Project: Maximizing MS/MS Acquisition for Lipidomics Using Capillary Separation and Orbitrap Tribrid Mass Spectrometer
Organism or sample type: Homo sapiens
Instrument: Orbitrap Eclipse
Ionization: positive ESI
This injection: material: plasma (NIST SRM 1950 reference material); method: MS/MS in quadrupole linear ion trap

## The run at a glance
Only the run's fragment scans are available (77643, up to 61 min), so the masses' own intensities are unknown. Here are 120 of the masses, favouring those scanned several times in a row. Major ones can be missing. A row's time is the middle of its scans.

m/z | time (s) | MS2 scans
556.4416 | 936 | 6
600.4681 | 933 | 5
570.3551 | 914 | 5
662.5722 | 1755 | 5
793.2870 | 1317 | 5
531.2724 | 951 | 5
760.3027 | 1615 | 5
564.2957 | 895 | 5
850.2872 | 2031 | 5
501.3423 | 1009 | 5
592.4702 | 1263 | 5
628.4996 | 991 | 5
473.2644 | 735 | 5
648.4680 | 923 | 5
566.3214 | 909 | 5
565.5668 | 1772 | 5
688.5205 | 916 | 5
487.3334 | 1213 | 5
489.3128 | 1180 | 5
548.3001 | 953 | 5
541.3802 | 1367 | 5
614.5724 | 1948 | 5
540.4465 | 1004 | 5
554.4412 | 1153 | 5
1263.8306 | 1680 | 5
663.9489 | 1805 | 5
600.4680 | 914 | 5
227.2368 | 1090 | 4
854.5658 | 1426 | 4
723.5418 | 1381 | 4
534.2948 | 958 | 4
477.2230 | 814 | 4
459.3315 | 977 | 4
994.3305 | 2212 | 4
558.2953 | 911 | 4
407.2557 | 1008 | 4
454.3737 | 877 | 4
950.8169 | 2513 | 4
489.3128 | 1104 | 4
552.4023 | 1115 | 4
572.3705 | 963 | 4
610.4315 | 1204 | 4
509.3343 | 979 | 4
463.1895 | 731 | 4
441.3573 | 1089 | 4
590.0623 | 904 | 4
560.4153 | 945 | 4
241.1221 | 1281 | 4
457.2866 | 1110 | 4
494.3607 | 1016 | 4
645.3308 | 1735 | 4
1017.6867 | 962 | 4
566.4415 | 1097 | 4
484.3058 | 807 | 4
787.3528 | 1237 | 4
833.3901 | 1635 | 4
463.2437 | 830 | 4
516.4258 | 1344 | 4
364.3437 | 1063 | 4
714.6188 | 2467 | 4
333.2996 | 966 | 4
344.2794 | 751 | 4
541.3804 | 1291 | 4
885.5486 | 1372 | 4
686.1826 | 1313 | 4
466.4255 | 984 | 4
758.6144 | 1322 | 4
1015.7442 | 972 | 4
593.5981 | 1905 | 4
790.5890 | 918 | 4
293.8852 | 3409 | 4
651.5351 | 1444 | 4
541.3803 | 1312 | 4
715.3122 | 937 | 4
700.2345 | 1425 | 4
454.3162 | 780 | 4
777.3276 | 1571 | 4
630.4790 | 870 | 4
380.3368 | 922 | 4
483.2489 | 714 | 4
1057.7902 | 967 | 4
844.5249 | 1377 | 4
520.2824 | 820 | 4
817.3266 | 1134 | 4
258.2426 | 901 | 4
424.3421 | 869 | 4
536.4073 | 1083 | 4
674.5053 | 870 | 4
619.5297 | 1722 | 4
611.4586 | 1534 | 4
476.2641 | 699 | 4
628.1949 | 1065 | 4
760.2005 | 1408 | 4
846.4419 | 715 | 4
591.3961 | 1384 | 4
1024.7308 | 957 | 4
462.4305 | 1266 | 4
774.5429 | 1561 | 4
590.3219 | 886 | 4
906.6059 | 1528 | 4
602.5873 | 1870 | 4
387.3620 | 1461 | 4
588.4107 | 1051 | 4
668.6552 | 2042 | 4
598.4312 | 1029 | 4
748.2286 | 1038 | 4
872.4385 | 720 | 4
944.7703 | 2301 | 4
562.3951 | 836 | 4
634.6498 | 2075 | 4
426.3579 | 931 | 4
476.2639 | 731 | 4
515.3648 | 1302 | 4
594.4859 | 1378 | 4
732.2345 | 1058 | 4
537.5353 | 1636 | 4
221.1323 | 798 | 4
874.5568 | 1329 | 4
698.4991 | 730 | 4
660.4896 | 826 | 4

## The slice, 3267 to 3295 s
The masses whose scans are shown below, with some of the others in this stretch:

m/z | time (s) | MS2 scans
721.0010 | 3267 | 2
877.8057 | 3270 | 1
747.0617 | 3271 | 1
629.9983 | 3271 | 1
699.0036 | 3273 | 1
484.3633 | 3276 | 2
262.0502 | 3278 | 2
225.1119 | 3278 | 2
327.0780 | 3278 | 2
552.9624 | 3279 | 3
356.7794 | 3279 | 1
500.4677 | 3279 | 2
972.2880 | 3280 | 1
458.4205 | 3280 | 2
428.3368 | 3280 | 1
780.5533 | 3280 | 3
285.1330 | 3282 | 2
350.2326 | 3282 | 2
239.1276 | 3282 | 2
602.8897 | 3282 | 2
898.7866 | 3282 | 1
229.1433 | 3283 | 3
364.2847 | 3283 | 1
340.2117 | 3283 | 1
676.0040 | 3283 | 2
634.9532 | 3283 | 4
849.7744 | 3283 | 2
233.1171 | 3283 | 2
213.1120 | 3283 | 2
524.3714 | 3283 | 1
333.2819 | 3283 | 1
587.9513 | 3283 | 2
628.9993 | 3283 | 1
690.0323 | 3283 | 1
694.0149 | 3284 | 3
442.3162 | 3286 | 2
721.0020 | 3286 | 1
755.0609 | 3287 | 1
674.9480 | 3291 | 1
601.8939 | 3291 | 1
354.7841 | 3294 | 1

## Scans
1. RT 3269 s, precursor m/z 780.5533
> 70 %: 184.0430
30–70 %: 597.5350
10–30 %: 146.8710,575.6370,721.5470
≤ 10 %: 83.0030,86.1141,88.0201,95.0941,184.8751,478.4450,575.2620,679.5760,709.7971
Tentative composition C44H79NO8P+. (p = 0.74).
Annotated peaks: 597.5350: C37H74O3P+

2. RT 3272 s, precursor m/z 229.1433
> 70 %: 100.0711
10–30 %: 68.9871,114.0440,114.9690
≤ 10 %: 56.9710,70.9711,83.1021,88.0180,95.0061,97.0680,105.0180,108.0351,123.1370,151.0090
Tentative composition C12H21O4+. Another ion of the same compound would help confirm this. Much of the strong signal is not assigned to this ion.

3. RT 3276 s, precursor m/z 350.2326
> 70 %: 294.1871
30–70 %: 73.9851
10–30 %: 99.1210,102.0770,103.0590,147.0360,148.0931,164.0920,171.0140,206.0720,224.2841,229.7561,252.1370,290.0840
Tentative composition C20H32NO4+.

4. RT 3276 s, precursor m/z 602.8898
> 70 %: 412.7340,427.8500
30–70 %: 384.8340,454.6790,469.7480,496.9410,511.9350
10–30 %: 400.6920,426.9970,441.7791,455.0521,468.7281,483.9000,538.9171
Likely inorganic or metal-containing ion. (p = 0.65)

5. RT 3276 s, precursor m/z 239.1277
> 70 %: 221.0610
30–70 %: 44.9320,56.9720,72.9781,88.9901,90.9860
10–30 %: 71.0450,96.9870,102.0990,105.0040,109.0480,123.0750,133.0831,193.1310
Tentative composition C13H19O4+. This scan alone may not settle the call. Much of the strong signal is not assigned to this ion.

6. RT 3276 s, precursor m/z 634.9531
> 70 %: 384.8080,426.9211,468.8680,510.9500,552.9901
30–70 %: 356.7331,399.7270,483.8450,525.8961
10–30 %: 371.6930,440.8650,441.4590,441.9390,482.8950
Likely inorganic or metal-containing ion. (p = 0.65)

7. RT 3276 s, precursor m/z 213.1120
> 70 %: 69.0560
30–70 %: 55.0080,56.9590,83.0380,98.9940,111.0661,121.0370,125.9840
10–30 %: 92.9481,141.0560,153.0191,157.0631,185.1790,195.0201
Unassigned.

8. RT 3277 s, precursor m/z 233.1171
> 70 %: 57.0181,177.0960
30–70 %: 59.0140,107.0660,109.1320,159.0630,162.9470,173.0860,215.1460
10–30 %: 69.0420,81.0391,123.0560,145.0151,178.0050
Not annotated.

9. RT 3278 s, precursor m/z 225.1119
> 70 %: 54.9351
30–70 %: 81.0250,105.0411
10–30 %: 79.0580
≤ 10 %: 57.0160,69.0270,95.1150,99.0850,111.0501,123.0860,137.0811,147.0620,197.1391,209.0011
Composition C12H17O4+; not identified further. This scan alone may not settle the call. Much of the strong signal is not assigned to this ion.

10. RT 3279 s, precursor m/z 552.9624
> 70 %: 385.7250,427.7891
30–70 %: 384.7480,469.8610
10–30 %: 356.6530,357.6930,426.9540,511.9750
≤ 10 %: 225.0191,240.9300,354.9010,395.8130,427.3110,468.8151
Likely inorganic or metal-containing ion. (p = 0.65)

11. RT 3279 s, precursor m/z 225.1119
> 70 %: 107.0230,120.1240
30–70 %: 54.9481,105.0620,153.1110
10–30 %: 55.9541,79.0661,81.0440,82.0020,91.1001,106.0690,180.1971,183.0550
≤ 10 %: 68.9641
Composition C12H17O4+; not identified further. This scan alone may not settle the call. Much of the strong signal is not assigned to this ion.

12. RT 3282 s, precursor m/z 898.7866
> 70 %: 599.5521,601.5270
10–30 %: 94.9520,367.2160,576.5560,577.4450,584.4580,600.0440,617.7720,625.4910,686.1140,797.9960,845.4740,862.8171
Composition C57H104NO6+; not identified further.

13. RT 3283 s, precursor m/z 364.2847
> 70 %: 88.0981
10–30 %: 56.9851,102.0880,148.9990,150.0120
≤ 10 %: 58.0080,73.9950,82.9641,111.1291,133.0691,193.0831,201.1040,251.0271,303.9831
Tentative composition C22H38NO3+. Much of the strong signal is not assigned to this ion.

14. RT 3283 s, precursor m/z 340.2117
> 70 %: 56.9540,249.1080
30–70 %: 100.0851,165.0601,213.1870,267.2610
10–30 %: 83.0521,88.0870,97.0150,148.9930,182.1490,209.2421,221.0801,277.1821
No annotation.

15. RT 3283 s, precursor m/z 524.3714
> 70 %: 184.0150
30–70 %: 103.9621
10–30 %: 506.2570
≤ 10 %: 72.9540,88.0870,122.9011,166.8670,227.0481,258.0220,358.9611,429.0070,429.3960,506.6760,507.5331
Tentative composition C26H55NO7P+. (p = 0.85).
Annotated peaks: 184.0150: C7H7NO3P+

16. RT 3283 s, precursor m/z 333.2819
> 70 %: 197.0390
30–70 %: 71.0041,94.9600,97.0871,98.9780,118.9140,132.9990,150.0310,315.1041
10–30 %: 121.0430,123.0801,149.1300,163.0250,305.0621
No annotation.

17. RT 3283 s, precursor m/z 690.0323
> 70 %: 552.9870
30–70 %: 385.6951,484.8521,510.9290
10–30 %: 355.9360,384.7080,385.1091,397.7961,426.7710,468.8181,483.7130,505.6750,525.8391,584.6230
Likely inorganic or metal-containing ion. (p = 0.65)

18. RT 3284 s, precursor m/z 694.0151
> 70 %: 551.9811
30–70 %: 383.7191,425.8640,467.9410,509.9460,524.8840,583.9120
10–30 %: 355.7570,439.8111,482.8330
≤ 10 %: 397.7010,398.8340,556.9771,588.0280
Likely inorganic or metal-containing ion. (p = 0.65)

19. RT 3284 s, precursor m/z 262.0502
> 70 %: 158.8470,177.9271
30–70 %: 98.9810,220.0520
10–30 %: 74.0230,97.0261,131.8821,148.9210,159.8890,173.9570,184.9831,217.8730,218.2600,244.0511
Unknown.

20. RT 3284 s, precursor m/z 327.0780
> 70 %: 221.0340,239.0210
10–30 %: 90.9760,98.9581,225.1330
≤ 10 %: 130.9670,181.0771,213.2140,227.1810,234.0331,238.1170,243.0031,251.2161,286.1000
Tentative formulas, best first: C17H12FN2O4+ 0.22.

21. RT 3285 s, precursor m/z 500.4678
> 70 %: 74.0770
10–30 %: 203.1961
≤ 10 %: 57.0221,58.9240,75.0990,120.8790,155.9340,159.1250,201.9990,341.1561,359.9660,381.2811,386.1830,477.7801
Tentative composition C30H62NO4+. This scan alone may not settle the call. Much of the strong signal is not assigned to this ion.

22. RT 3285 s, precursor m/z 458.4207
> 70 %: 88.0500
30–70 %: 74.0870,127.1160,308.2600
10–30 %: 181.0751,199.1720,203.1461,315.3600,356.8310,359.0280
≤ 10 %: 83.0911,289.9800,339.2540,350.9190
Tentative composition C27H56NO4+. This scan alone may not settle the call. Much of the strong signal is not assigned to this ion.

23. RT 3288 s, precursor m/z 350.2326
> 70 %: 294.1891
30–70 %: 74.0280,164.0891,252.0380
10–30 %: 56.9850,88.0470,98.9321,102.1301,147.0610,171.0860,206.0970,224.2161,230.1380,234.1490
Tentative composition C20H32NO4+. Much of the strong signal is not assigned to this ion.

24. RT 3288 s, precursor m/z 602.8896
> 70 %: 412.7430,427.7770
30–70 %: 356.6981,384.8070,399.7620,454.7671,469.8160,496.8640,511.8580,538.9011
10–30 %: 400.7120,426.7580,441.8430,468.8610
Likely inorganic or metal-containing ion. (p = 0.65)

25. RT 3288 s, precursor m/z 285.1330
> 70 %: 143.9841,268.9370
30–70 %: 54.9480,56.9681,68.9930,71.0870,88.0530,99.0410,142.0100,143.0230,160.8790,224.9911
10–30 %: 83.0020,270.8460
Not annotated.

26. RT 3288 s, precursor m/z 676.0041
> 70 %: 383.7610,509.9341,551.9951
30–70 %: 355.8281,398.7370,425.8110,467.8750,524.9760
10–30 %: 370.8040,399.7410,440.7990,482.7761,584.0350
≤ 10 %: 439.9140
Likely inorganic or metal-containing ion. (p = 0.65)

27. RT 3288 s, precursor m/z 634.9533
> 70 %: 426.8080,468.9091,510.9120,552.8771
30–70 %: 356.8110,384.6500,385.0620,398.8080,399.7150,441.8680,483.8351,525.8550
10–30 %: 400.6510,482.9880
Likely inorganic or metal-containing ion. (p = 0.65)

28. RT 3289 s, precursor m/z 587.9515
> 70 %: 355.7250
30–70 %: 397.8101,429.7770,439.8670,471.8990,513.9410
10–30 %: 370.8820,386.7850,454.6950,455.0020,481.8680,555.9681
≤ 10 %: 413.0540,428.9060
Likely inorganic or metal-containing ion. (p = 0.65)

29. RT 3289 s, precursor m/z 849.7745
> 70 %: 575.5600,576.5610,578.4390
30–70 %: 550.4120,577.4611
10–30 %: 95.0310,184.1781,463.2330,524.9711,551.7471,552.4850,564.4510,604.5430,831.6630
Tentative composition C53H102NO6+. The selected precursor is its M+1 isotope peak.

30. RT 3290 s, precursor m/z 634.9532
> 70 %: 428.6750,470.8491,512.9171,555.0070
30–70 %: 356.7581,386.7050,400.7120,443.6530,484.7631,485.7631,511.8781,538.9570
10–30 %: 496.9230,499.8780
Likely inorganic or metal-containing ion. (p = 0.65)

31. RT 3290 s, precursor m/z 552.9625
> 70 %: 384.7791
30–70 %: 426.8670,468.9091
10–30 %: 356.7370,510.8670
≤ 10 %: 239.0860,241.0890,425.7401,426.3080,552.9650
Likely inorganic or metal-containing ion. This scan alone may not settle the call. (p = 0.78)

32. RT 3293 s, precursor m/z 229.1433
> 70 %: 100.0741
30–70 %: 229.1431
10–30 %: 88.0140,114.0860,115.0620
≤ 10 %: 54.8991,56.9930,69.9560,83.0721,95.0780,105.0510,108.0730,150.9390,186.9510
Tentative composition C12H21O4+. Another ion of the same compound would help confirm this.

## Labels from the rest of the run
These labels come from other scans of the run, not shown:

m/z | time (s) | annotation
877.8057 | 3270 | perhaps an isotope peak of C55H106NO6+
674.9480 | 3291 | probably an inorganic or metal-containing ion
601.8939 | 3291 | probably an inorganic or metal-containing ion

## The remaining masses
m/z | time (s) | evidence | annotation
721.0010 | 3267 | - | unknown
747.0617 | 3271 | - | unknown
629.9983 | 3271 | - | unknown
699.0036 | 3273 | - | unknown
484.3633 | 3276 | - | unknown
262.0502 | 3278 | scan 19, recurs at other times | unknown (perhaps background, or a peak's tail)
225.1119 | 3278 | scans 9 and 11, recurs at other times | probably C12H17O4+ (the spectrum may be mixed) (perhaps background, or a peak's tail)
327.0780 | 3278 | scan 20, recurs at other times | unknown (perhaps background, or a peak's tail)
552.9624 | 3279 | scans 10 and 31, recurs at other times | probably an inorganic or metal-containing ion (perhaps background, or a peak's tail)
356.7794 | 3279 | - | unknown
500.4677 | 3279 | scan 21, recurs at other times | tentatively C30H62NO4+ (the spectrum may be mixed) (perhaps background, or a peak's tail)
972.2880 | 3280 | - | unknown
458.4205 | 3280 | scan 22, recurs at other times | tentatively C27H56NO4+ (the spectrum may be mixed) (perhaps background, or a peak's tail)
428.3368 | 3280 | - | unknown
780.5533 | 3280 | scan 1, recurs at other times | tentatively C44H79NO8P+ (perhaps background, or a peak's tail)
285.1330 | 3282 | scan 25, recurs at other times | unknown (perhaps background, or a peak's tail)
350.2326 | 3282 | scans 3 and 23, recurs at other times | tentatively C20H32NO4+ (perhaps background, or a peak's tail)
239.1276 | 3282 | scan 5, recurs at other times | tentatively C13H19O4+ (the spectrum may be mixed) (perhaps background, or a peak's tail)
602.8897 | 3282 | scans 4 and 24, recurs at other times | probably an inorganic or metal-containing ion (perhaps background, or a peak's tail)
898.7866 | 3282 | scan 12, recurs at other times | probably C57H104NO6+ (perhaps background, or a peak's tail)
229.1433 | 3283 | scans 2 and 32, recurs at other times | tentatively C12H21O4+ (the spectrum may be mixed) (perhaps background, or a peak's tail)
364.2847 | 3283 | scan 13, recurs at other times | tentatively C22H38NO3+ (the spectrum may be mixed) (perhaps background, or a peak's tail)
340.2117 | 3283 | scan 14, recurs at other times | unknown (perhaps background, or a peak's tail)
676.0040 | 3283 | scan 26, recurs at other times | probably an inorganic or metal-containing ion (perhaps background, or a peak's tail)
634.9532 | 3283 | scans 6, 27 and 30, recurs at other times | probably an inorganic or metal-containing ion (perhaps background, or a peak's tail)
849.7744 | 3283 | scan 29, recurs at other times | perhaps an isotope peak of C53H102NO6+ (perhaps background, or a peak's tail)
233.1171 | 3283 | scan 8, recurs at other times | unknown (perhaps background, or a peak's tail)
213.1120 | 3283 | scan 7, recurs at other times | unknown (perhaps background, or a peak's tail)
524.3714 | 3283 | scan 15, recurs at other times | tentatively C26H55NO7P+ (perhaps background, or a peak's tail)
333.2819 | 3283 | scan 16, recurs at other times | unknown (perhaps background, or a peak's tail)
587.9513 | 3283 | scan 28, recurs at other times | probably an inorganic or metal-containing ion (perhaps background, or a peak's tail)
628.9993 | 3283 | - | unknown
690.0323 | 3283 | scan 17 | probably an inorganic or metal-containing ion
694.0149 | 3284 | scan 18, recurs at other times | probably an inorganic or metal-containing ion (perhaps background, or a peak's tail)
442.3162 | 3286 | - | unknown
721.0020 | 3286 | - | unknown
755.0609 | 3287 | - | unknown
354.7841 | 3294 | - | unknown